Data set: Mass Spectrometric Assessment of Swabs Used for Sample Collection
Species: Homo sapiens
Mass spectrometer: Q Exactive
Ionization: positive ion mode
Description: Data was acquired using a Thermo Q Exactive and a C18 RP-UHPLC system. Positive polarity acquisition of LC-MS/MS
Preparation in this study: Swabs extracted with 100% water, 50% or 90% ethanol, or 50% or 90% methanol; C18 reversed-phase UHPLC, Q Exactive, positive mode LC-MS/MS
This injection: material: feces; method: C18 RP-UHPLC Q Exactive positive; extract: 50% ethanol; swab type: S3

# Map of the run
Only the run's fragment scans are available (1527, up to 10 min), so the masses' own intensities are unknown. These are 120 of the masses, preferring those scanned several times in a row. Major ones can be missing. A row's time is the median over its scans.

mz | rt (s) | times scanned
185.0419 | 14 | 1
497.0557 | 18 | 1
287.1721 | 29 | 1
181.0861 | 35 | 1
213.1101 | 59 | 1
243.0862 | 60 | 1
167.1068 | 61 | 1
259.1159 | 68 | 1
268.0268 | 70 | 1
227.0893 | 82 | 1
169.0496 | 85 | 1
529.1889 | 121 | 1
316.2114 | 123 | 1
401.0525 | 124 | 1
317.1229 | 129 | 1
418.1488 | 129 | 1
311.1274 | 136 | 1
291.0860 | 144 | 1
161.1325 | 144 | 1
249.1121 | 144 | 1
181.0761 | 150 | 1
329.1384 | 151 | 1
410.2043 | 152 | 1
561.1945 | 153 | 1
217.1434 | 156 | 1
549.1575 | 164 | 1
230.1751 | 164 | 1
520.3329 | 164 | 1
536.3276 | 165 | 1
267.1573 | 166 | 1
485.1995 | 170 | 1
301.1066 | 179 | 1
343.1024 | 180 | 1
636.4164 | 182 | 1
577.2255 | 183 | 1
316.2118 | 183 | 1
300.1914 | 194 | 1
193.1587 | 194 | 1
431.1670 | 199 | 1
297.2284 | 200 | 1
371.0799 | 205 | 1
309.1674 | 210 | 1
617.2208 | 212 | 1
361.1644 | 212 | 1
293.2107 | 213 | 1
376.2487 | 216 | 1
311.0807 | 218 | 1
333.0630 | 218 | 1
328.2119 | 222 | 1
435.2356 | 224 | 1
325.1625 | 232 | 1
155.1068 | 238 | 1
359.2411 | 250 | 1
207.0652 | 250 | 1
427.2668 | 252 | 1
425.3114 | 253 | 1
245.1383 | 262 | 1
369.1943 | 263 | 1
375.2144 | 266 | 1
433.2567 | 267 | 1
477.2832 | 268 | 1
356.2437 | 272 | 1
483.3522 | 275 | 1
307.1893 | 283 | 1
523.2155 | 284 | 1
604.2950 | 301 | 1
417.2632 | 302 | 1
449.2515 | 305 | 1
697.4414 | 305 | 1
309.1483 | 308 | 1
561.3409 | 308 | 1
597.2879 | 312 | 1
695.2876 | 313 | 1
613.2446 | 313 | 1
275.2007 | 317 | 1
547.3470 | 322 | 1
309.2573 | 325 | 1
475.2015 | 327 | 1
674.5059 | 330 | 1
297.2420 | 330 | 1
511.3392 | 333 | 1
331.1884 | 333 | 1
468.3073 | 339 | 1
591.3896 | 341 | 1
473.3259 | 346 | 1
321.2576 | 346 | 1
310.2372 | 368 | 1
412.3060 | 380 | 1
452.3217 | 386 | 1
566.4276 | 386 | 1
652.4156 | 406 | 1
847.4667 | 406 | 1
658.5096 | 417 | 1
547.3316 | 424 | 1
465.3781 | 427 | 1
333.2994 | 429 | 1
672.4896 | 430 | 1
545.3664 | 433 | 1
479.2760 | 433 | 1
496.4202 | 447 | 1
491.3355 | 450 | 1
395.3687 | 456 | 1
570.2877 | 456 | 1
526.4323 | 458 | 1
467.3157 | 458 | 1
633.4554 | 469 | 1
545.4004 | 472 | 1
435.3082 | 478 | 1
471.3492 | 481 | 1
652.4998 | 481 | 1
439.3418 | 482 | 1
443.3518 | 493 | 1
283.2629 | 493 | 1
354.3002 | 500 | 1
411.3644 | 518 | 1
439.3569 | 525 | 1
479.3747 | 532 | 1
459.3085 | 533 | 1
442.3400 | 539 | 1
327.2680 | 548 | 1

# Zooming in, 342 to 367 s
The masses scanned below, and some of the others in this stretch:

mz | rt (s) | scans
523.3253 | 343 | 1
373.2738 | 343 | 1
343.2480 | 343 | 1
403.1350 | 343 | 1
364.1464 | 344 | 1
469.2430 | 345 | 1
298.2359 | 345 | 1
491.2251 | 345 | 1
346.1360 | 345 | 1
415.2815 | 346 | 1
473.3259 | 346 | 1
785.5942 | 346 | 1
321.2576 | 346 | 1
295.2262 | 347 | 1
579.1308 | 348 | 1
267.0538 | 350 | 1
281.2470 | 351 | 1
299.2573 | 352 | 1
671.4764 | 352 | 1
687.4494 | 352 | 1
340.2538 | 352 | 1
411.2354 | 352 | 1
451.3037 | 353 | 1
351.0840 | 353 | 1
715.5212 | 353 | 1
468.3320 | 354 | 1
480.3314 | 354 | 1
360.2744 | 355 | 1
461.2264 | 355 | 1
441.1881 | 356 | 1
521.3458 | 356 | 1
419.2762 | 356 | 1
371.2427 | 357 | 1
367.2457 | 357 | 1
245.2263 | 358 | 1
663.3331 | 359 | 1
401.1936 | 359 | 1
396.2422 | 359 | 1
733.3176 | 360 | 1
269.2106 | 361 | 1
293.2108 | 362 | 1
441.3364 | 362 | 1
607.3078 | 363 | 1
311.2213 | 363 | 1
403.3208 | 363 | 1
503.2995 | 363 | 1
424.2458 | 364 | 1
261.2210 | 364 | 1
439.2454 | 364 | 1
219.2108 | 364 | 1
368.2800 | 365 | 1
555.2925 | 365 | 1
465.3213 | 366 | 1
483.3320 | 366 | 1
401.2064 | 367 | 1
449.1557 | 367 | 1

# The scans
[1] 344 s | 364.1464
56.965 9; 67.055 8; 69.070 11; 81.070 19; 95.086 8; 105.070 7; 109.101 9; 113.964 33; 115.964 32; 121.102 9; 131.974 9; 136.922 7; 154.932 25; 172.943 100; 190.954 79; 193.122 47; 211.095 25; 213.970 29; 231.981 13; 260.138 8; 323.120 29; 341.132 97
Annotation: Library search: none. No formula scored well. Low-mass fragments fit 121.102 C9H13+, 109.101 C8H13+, 105.070 C8H9+, 95.086 C7H11+, 81.070 C6H9+, 69.070 C5H9+.

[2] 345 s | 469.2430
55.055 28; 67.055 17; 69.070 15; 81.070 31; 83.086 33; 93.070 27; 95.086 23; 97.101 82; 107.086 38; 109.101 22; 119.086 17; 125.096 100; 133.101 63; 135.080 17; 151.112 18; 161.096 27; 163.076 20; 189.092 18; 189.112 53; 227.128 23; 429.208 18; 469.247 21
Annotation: Ion formula probably C24H37O9+. (p = 0.57).
Peak formulas, by exact mass: 55.055: C4H7+; 67.055: C5H7+; 69.070: C5H9+; 81.070: C6H9+; 83.086: C6H11+; 93.070: C7H9+; 95.086: C7H11+; 97.101: C7H13+; 107.086: C8H11+; 109.101: C8H13+; 119.086: C9H11+; 125.096: C8H13O+; 133.101: C10H13+; 135.080: C9H11O+; 151.112: C10H15O+; 161.096: C11H13O+; 163.076: C10H11O2+; 189.092: C12H13O2+; 189.112: C9H17O4+; 227.128: C12H19O4+; 469.247: C24H37O9+ (precursor)

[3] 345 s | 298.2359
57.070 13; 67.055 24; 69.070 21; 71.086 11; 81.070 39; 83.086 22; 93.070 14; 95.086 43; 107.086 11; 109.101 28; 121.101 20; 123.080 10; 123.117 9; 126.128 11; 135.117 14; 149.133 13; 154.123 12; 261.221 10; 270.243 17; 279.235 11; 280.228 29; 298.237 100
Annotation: Ion formula probably C17H32NO3+. (p = 0.80).
Peak formulas, by exact mass: 57.070: C4H9+; 67.055: C5H7+; 69.070: C5H9+; 71.086: C5H11+; 81.070: C6H9+; 83.086: C6H11+; 93.070: C7H9+; 95.086: C7H11+; 107.086: C8H11+; 109.101: C8H13+; 121.101: C9H13+; 123.080: C8H11O+; 123.117: C9H15+; 126.128: C8H16N+; 135.117: C10H15+; 149.133: C11H17+; 154.123: C9H16NO+; 270.243: C16H32NO2+ (loss of CO); 280.228: C17H30NO2+ (loss of H2O); 298.237: C17H32NO3+ (precursor)

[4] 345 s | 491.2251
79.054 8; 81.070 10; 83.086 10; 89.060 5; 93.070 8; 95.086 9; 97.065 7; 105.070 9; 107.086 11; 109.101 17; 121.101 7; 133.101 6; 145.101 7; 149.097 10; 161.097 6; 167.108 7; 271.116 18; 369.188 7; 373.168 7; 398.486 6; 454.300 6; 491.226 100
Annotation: Ion formula probably C24H36NaO9+. (p = 0.80).
Peak formulas, by exact mass: 79.054: C6H7+; 81.070: C6H9+; 83.086: C6H11+; 89.060: C4H9O2+; 93.070: C7H9+; 95.086: C7H11+; 97.065: C6H9O+; 105.070: C8H9+; 107.086: C8H11+; 109.101: C8H13+; 121.101: C9H13+; 133.101: C10H13+; 145.101: C11H13+; 149.097: C10H13O+; 161.097: C11H13O+; 167.108: C10H15O2+; 271.116: C11H20NaO6+; 369.188: C17H30NaO7+; 491.226: C24H36NaO9+ (precursor)

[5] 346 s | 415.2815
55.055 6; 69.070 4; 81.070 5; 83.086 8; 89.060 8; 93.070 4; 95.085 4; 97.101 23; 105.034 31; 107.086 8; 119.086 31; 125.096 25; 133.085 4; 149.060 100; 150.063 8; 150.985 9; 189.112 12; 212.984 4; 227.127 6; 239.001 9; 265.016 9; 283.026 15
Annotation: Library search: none. Tentative formulas, best first: C24H40NaO4+, score 0.27. Low-mass fragments fit 125.096 C8H13O+, 119.086 C9H11+, 107.086 C8H11+, 97.101 C7H13+, 89.060 C4H9O2+, 83.086 C6H11+, 55.055 C4H7+.

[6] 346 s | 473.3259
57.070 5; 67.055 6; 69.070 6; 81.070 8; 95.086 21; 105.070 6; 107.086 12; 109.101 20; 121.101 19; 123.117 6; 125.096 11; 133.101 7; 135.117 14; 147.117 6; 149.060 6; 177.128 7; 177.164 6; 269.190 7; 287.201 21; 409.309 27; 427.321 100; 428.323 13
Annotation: Ion formula C29H45O5+; adduct and structure open. (p = 0.99).
Peak formulas, by exact mass: 57.070: C4H9+; 67.055: C5H7+; 69.070: C5H9+; 81.070: C6H9+; 95.086: C7H11+; 105.070: C8H9+; 107.086: C8H11+; 109.101: C8H13+; 121.101: C9H13+; 123.117: C9H15+; 125.096: C8H13O+; 133.101: C10H13+; 135.117: C10H15+; 147.117: C11H15+; 149.060: C9H9O2+; 177.128: C12H17O+; 177.164: C13H21+; 269.190: C19H25O+; 287.201: C19H27O2+; 409.309: C28H41O2+ (loss of CH2O2 + H2O); 427.321: C28H43O3+ (loss of CH2O2)

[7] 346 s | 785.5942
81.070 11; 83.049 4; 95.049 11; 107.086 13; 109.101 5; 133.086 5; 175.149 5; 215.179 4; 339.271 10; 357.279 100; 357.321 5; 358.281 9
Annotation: Ion formula C48H81O8+; adduct and structure open. (p = 1.00).
Peak formulas, by exact mass: 81.070: C6H9+; 83.049: C5H7O+; 95.049: C6H7O+; 107.086: C8H11+; 109.101: C8H13+; 175.149: C13H19+; 215.179: C16H23+; 357.279: C24H37O2+

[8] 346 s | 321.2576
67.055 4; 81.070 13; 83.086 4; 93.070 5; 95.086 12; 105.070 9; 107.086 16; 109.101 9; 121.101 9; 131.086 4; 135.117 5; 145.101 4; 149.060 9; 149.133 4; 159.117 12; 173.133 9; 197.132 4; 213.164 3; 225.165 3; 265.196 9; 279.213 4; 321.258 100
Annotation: Ion formula probably C24H33+. (p = 0.56).
Peak formulas, by exact mass: 67.055: C5H7+; 81.070: C6H9+; 83.086: C6H11+; 93.070: C7H9+; 95.086: C7H11+; 105.070: C8H9+; 107.086: C8H11+; 109.101: C8H13+; 121.101: C9H13+; 131.086: C10H11+; 135.117: C10H15+; 145.101: C11H13+; 149.133: C11H17+; 159.117: C12H15+; 173.133: C13H17+; 197.132: C15H17+; 213.164: C16H21+; 225.165: C17H21+ (loss of C7H12); 265.196: C20H25+ (loss of C4H8); 321.258: C24H33+ (precursor)

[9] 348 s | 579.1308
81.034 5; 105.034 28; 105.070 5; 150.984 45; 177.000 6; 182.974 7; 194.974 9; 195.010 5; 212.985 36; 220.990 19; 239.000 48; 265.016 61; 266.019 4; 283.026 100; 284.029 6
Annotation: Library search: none. No formula scored well. Low-mass fragments fit 105.070 C8H9+, 81.034 C5H5O+.

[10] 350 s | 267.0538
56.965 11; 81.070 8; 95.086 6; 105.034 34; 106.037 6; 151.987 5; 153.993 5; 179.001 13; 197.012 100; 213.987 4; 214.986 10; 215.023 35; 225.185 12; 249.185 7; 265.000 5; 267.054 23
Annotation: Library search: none. No formula scored well. Low-mass fragments fit 95.086 C7H11+, 81.070 C6H9+.

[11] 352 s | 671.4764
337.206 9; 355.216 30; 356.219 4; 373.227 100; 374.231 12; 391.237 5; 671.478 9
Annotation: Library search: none. Tentative formulas, best first: C36H68N2O7P+, score 0.21.

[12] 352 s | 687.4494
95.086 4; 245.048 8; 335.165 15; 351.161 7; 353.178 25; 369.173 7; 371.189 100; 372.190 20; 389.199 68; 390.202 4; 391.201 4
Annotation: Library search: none. Tentative formulas, best first: C39H64N2O6P+, score 0.10.

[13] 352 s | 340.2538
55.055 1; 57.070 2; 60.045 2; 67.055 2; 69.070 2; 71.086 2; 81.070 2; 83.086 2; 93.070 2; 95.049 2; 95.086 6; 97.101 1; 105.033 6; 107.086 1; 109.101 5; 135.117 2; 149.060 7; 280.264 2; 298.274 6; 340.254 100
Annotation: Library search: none. No formula scored well. Low-mass fragments fit 135.117 C10H15+, 109.101 C8H13+, 107.086 C8H11+, 97.101 C7H13+, 95.086 C7H11+, 95.049 C6H7O+, 93.070 C7H9+, 83.086 C6H11+, 81.070 C6H9+, 71.086 C5H11+, 69.070 C5H9+, 67.055 C5H7+, 60.045 C2H6NO+, 57.070 C4H9+, 55.055 C4H7+.

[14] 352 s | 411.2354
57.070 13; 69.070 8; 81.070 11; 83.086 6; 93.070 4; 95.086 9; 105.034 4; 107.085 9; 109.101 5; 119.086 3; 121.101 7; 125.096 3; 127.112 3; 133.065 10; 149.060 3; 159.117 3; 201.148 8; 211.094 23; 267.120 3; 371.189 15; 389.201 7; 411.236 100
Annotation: Ion formula probably C20H36NaO7+.
Peak formulas, by exact mass: 57.070: C4H9+; 69.070: C5H9+; 81.070: C6H9+; 83.086: C6H11+; 93.070: C7H9+; 95.086: C7H11+; 105.034: C7H5O+; 107.085: C8H11+; 109.101: C8H13+; 119.086: C9H11+; 121.101: C9H13+; 125.096: C8H13O+; 127.112: C8H15O+; 133.065: C9H9O+; 149.060: C9H9O2+; 159.117: C12H15+; 201.148: C11H21O3+; 211.094: C9H16NaO4+; 267.120: C12H20NaO5+; 411.236: C20H36NaO7+ (precursor)

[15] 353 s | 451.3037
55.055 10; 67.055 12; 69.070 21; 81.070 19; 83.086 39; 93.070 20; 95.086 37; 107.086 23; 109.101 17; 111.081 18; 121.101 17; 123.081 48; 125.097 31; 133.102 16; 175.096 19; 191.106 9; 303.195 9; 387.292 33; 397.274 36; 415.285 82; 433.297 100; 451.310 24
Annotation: Ion formula probably C26H43O6+. Another ion of the same compound would help confirm this. (p = 0.62).
Peak formulas, by exact mass: 55.055: C4H7+; 67.055: C5H7+; 69.070: C5H9+; 81.070: C6H9+; 83.086: C6H11+; 93.070: C7H9+; 95.086: C7H11+; 107.086: C8H11+; 109.101: C8H13+; 111.081: C7H11O+; 121.101: C9H13+; 123.081: C8H11O+; 125.097: C8H13O+; 133.102: C10H13+; 175.096: C8H15O4+; 191.106: C12H15O2+; 303.195: C19H27O3+; 397.274: C26H37O3+ (loss of 3 H2O); 415.285: C26H39O4+ (loss of 2 H2O); 433.297: C26H41O5+ (loss of H2O); 451.310: C26H43O6+ (precursor)

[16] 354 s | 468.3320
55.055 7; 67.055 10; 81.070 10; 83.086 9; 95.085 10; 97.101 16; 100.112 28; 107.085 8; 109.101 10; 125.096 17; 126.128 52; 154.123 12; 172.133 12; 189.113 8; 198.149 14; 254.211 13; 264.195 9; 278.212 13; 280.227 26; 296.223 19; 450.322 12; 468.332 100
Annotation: Ion formula probably C26H46NO6+. (p = 0.81).
Peak formulas, by exact mass: 55.055: C4H7+; 67.055: C5H7+; 81.070: C6H9+; 83.086: C6H11+; 95.085: C7H11+; 97.101: C7H13+; 100.112: C6H14N+; 107.085: C8H11+; 109.101: C8H13+; 125.096: C8H13O+; 126.128: C8H16N+; 154.123: C9H16NO+; 172.133: C9H18NO2+; 189.113: C9H17O4+; 198.149: C11H20NO2+; 254.211: C15H28NO2+; 264.195: C16H26NO2+; 278.212: C17H28NO2+; 280.227: C17H30NO2+; 296.223: C17H30NO3+; 450.322: C26H44NO5+ (loss of H2O); 468.332: C26H46NO6+ (precursor)

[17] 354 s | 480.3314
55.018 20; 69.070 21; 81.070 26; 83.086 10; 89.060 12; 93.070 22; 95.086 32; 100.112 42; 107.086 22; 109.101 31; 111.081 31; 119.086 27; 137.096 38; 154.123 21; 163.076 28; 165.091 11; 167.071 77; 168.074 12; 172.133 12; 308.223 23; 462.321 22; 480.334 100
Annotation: Ion formula C27H46NO6+; adduct and structure open. (p = 0.92).
Peak formulas, by exact mass: 55.018: C3H3O+; 69.070: C5H9+; 81.070: C6H9+; 83.086: C6H11+; 93.070: C7H9+; 95.086: C7H11+; 100.112: C6H14N+; 107.086: C8H11+; 109.101: C8H13+; 111.081: C7H11O+; 119.086: C9H11+; 137.096: C9H13O+; 154.123: C9H16NO+; 163.076: C10H11O2+; 165.091: C10H13O2+; 167.071: C9H11O3+; 172.133: C9H18NO2+; 308.223: C18H30NO3+; 462.321: C27H44NO5+ (loss of H2O); 480.334: C27H46NO6+ (precursor)

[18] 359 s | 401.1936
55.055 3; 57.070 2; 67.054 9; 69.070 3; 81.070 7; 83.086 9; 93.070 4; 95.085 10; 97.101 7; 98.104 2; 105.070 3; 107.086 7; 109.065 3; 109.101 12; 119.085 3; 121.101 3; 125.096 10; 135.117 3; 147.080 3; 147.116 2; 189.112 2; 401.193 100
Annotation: Ion formula probably C21H30NaO6+. (p = 0.59).
Peak formulas, by exact mass: 55.055: C4H7+; 57.070: C4H9+; 67.054: C5H7+; 69.070: C5H9+; 81.070: C6H9+; 83.086: C6H11+; 93.070: C7H9+; 95.085: C7H11+; 97.101: C7H13+; 105.070: C8H9+; 107.086: C8H11+; 109.065: C7H9O+; 109.101: C8H13+; 119.085: C9H11+; 121.101: C9H13+; 125.096: C8H13O+; 135.117: C10H15+; 147.080: C10H11O+; 147.116: C11H15+; 189.112: C9H17O4+; 401.193: C21H30NaO6+ (precursor)

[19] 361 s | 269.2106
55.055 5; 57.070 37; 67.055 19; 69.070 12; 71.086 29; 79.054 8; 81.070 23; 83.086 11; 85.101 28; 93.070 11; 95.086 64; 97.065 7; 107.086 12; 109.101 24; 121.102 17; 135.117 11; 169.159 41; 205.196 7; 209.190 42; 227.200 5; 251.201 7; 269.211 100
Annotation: Ion formula C16H29O3+; adduct and structure open. (p = 1.00).
Peak formulas, by exact mass: 55.055: C4H7+; 57.070: C4H9+; 67.055: C5H7+; 69.070: C5H9+; 71.086: C5H11+; 79.054: C6H7+; 81.070: C6H9+; 83.086: C6H11+; 85.101: C6H13+; 93.070: C7H9+; 95.086: C7H11+; 97.065: C6H9O+; 107.086: C8H11+; 109.101: C8H13+; 121.102: C9H13+; 135.117: C10H15+; 169.159: C11H21O+; 205.196: C15H25+ (loss of CH2O2 + H2O); 209.190: C14H25O+ (loss of C2H4O2); 227.200: C14H27O2+ (loss of C2H2O); 251.201: C16H27O2+ (loss of H2O); 269.211: C16H29O3+ (precursor)

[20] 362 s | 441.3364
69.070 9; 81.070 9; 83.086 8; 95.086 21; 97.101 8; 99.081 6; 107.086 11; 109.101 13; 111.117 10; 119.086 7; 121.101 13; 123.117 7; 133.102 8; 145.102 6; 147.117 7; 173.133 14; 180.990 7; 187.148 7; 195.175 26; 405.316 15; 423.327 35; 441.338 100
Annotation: Ion formula C29H45O3+; adduct and structure open. (p = 1.00).
Peak formulas, by exact mass: 69.070: C5H9+; 81.070: C6H9+; 83.086: C6H11+; 95.086: C7H11+; 97.101: C7H13+; 99.081: C6H11O+; 107.086: C8H11+; 109.101: C8H13+; 111.117: C8H15+; 119.086: C9H11+; 121.101: C9H13+; 123.117: C9H15+; 133.102: C10H13+; 145.102: C11H13+; 147.117: C11H15+; 173.133: C13H17+; 187.148: C14H19+; 195.175: C13H23O+; 405.316: C29H41O+ (loss of 2 H2O); 423.327: C29H43O2+ (loss of H2O); 441.338: C29H45O3+ (precursor)

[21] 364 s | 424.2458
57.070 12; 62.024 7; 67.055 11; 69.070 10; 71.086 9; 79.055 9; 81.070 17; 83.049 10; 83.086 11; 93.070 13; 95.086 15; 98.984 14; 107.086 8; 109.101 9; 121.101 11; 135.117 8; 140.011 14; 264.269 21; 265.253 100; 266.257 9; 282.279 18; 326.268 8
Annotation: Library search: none. Tentative formulas, best first: C19H39NO7P+, score 0.76. Top candidate: [M+H]+ of C19H38NO7P. Assuming C19H39NO7P+: fragment formulas: 326.268 C19H36NO3+, 282.279 C18H36NO+, 265.253 C18H33O+, 264.269 C18H34N+, 140.011 C2H7NO4P+, 135.117 C10H15+, 121.101 C9H13+, 109.101 C8H13+, 107.086 C8H11+, 98.984 H4O4P+, 95.086 C7H11+, 93.070 C7H9+, 83.086 C6H11+, 83.049 C5H7O+, 81.070 C6H9+, 79.055 C6H7+, 71.086 C5H11+, 69.070 C5H9+, 67.055 C5H7+, 62.024 CH4NO2+, 57.070 C4H9+.

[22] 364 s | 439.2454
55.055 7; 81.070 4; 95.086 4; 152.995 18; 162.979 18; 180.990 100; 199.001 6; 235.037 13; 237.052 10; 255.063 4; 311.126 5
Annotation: Ion C20H40O8P+, likely [M+H]+ of C20H39O8P; structure open. (p = 0.79).
Peak formulas, by exact mass: 55.055: C4H7+; 81.070: C6H9+; 95.086: C7H11+; 152.995: C3H6O5P+; 162.979: C4H4O5P+; 180.990: C4H6O6P+; 199.001: C4H8O7P+; 235.037: C8H12O6P+; 237.052: C8H14O6P+; 255.063: C8H16O7P+; 311.126: C12H24O7P+
Structure candidates for C20H39O8P [M+H]+, most likely first: CCCCOC(=O)C(CC(=O)OCCCCO)P(=O)(OCCCC)OCCCC (in silico) 0.12; CCCCOC(=O)C(CC(=O)OCC(O)CC)P(=O)(OCCCC)OCCCC (in silico) 0.03; other 0.85

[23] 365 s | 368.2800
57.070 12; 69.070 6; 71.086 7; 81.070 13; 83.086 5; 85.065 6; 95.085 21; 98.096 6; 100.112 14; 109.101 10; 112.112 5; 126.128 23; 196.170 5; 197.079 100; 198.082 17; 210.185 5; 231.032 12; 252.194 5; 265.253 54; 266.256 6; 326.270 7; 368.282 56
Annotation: Ion formula probably C21H38NO4+. (p = 0.59).
Peak formulas, by exact mass: 57.070: C4H9+; 69.070: C5H9+; 71.086: C5H11+; 81.070: C6H9+; 83.086: C6H11+; 85.065: C5H9O+; 95.085: C7H11+; 98.096: C6H12N+; 100.112: C6H14N+; 109.101: C8H13+; 112.112: C7H14N+; 126.128: C8H16N+; 196.170: C12H22NO+; 210.185: C13H24NO+; 265.253: C18H33O+; 326.270: C19H36NO3+ (loss of C2H2O); 368.282: C21H38NO4+ (precursor)

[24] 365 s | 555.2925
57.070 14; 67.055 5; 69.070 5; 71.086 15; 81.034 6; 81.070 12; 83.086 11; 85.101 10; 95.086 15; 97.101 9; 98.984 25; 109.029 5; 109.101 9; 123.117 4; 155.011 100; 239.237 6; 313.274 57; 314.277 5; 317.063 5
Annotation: Likely the lipid LPI 16:0 (C25H49O12P, [M+H-H2O]+). (p = 0.83).
Peak formulas, by exact mass: 57.070: C4H9+; 67.055: C5H7+; 69.070: C5H9+; 71.086: C5H11+; 81.034: C5H5O+; 81.070: C6H9+; 83.086: C6H11+; 85.101: C6H13+; 95.086: C7H11+; 97.101: C7H13+; 98.984: H4O4P+; 109.029: C6H5O2+; 109.101: C8H13+; 123.117: C9H15+; 155.011: C3H8O5P+; 239.237: C16H31O+; 313.274: C19H37O3+; 317.063: C9H18O10P+

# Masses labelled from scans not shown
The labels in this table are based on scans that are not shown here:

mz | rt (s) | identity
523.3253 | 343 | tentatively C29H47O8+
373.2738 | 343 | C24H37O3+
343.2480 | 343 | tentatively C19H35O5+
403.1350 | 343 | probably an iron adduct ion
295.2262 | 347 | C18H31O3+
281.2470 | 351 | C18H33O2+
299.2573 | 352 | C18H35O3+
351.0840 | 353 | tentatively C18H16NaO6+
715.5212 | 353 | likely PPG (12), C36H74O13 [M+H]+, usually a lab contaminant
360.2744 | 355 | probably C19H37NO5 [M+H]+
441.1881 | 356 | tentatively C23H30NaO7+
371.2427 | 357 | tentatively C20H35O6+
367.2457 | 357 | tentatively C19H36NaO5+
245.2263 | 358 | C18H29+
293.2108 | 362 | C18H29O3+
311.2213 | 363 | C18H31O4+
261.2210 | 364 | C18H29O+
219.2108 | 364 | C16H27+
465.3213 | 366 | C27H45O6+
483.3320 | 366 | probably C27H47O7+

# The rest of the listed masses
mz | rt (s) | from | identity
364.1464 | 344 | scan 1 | unknown
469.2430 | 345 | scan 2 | tentatively C24H37O9+
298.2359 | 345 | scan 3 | tentatively C17H32NO3+
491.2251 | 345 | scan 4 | tentatively C24H36NaO9+
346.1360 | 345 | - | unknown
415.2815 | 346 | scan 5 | unknown
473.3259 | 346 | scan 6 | C29H45O5+
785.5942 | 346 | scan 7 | C48H81O8+
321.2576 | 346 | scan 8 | tentatively C24H33+
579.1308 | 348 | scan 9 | unknown
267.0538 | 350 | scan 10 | unknown
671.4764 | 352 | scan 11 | unknown
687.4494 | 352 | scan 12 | unknown
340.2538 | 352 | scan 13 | unknown
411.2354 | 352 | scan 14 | tentatively C20H36NaO7+
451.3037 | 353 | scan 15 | tentatively C26H43O6+
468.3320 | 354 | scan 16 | tentatively C26H46NO6+
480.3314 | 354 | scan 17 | C27H46NO6+
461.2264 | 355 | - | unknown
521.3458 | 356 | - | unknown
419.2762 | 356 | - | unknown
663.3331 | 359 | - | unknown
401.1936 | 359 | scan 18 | tentatively C21H30NaO6+
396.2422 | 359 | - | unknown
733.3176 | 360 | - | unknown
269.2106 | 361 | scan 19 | C16H29O3+
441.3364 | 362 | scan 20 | C29H45O3+
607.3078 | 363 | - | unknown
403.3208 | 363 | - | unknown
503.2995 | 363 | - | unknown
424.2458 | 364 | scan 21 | unknown
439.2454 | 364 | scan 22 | probably C20H39O8P [M+H]+
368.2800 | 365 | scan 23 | tentatively C21H38NO4+
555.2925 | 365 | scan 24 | likely LPI 16:0, C25H49O12P [M+H-H2O]+
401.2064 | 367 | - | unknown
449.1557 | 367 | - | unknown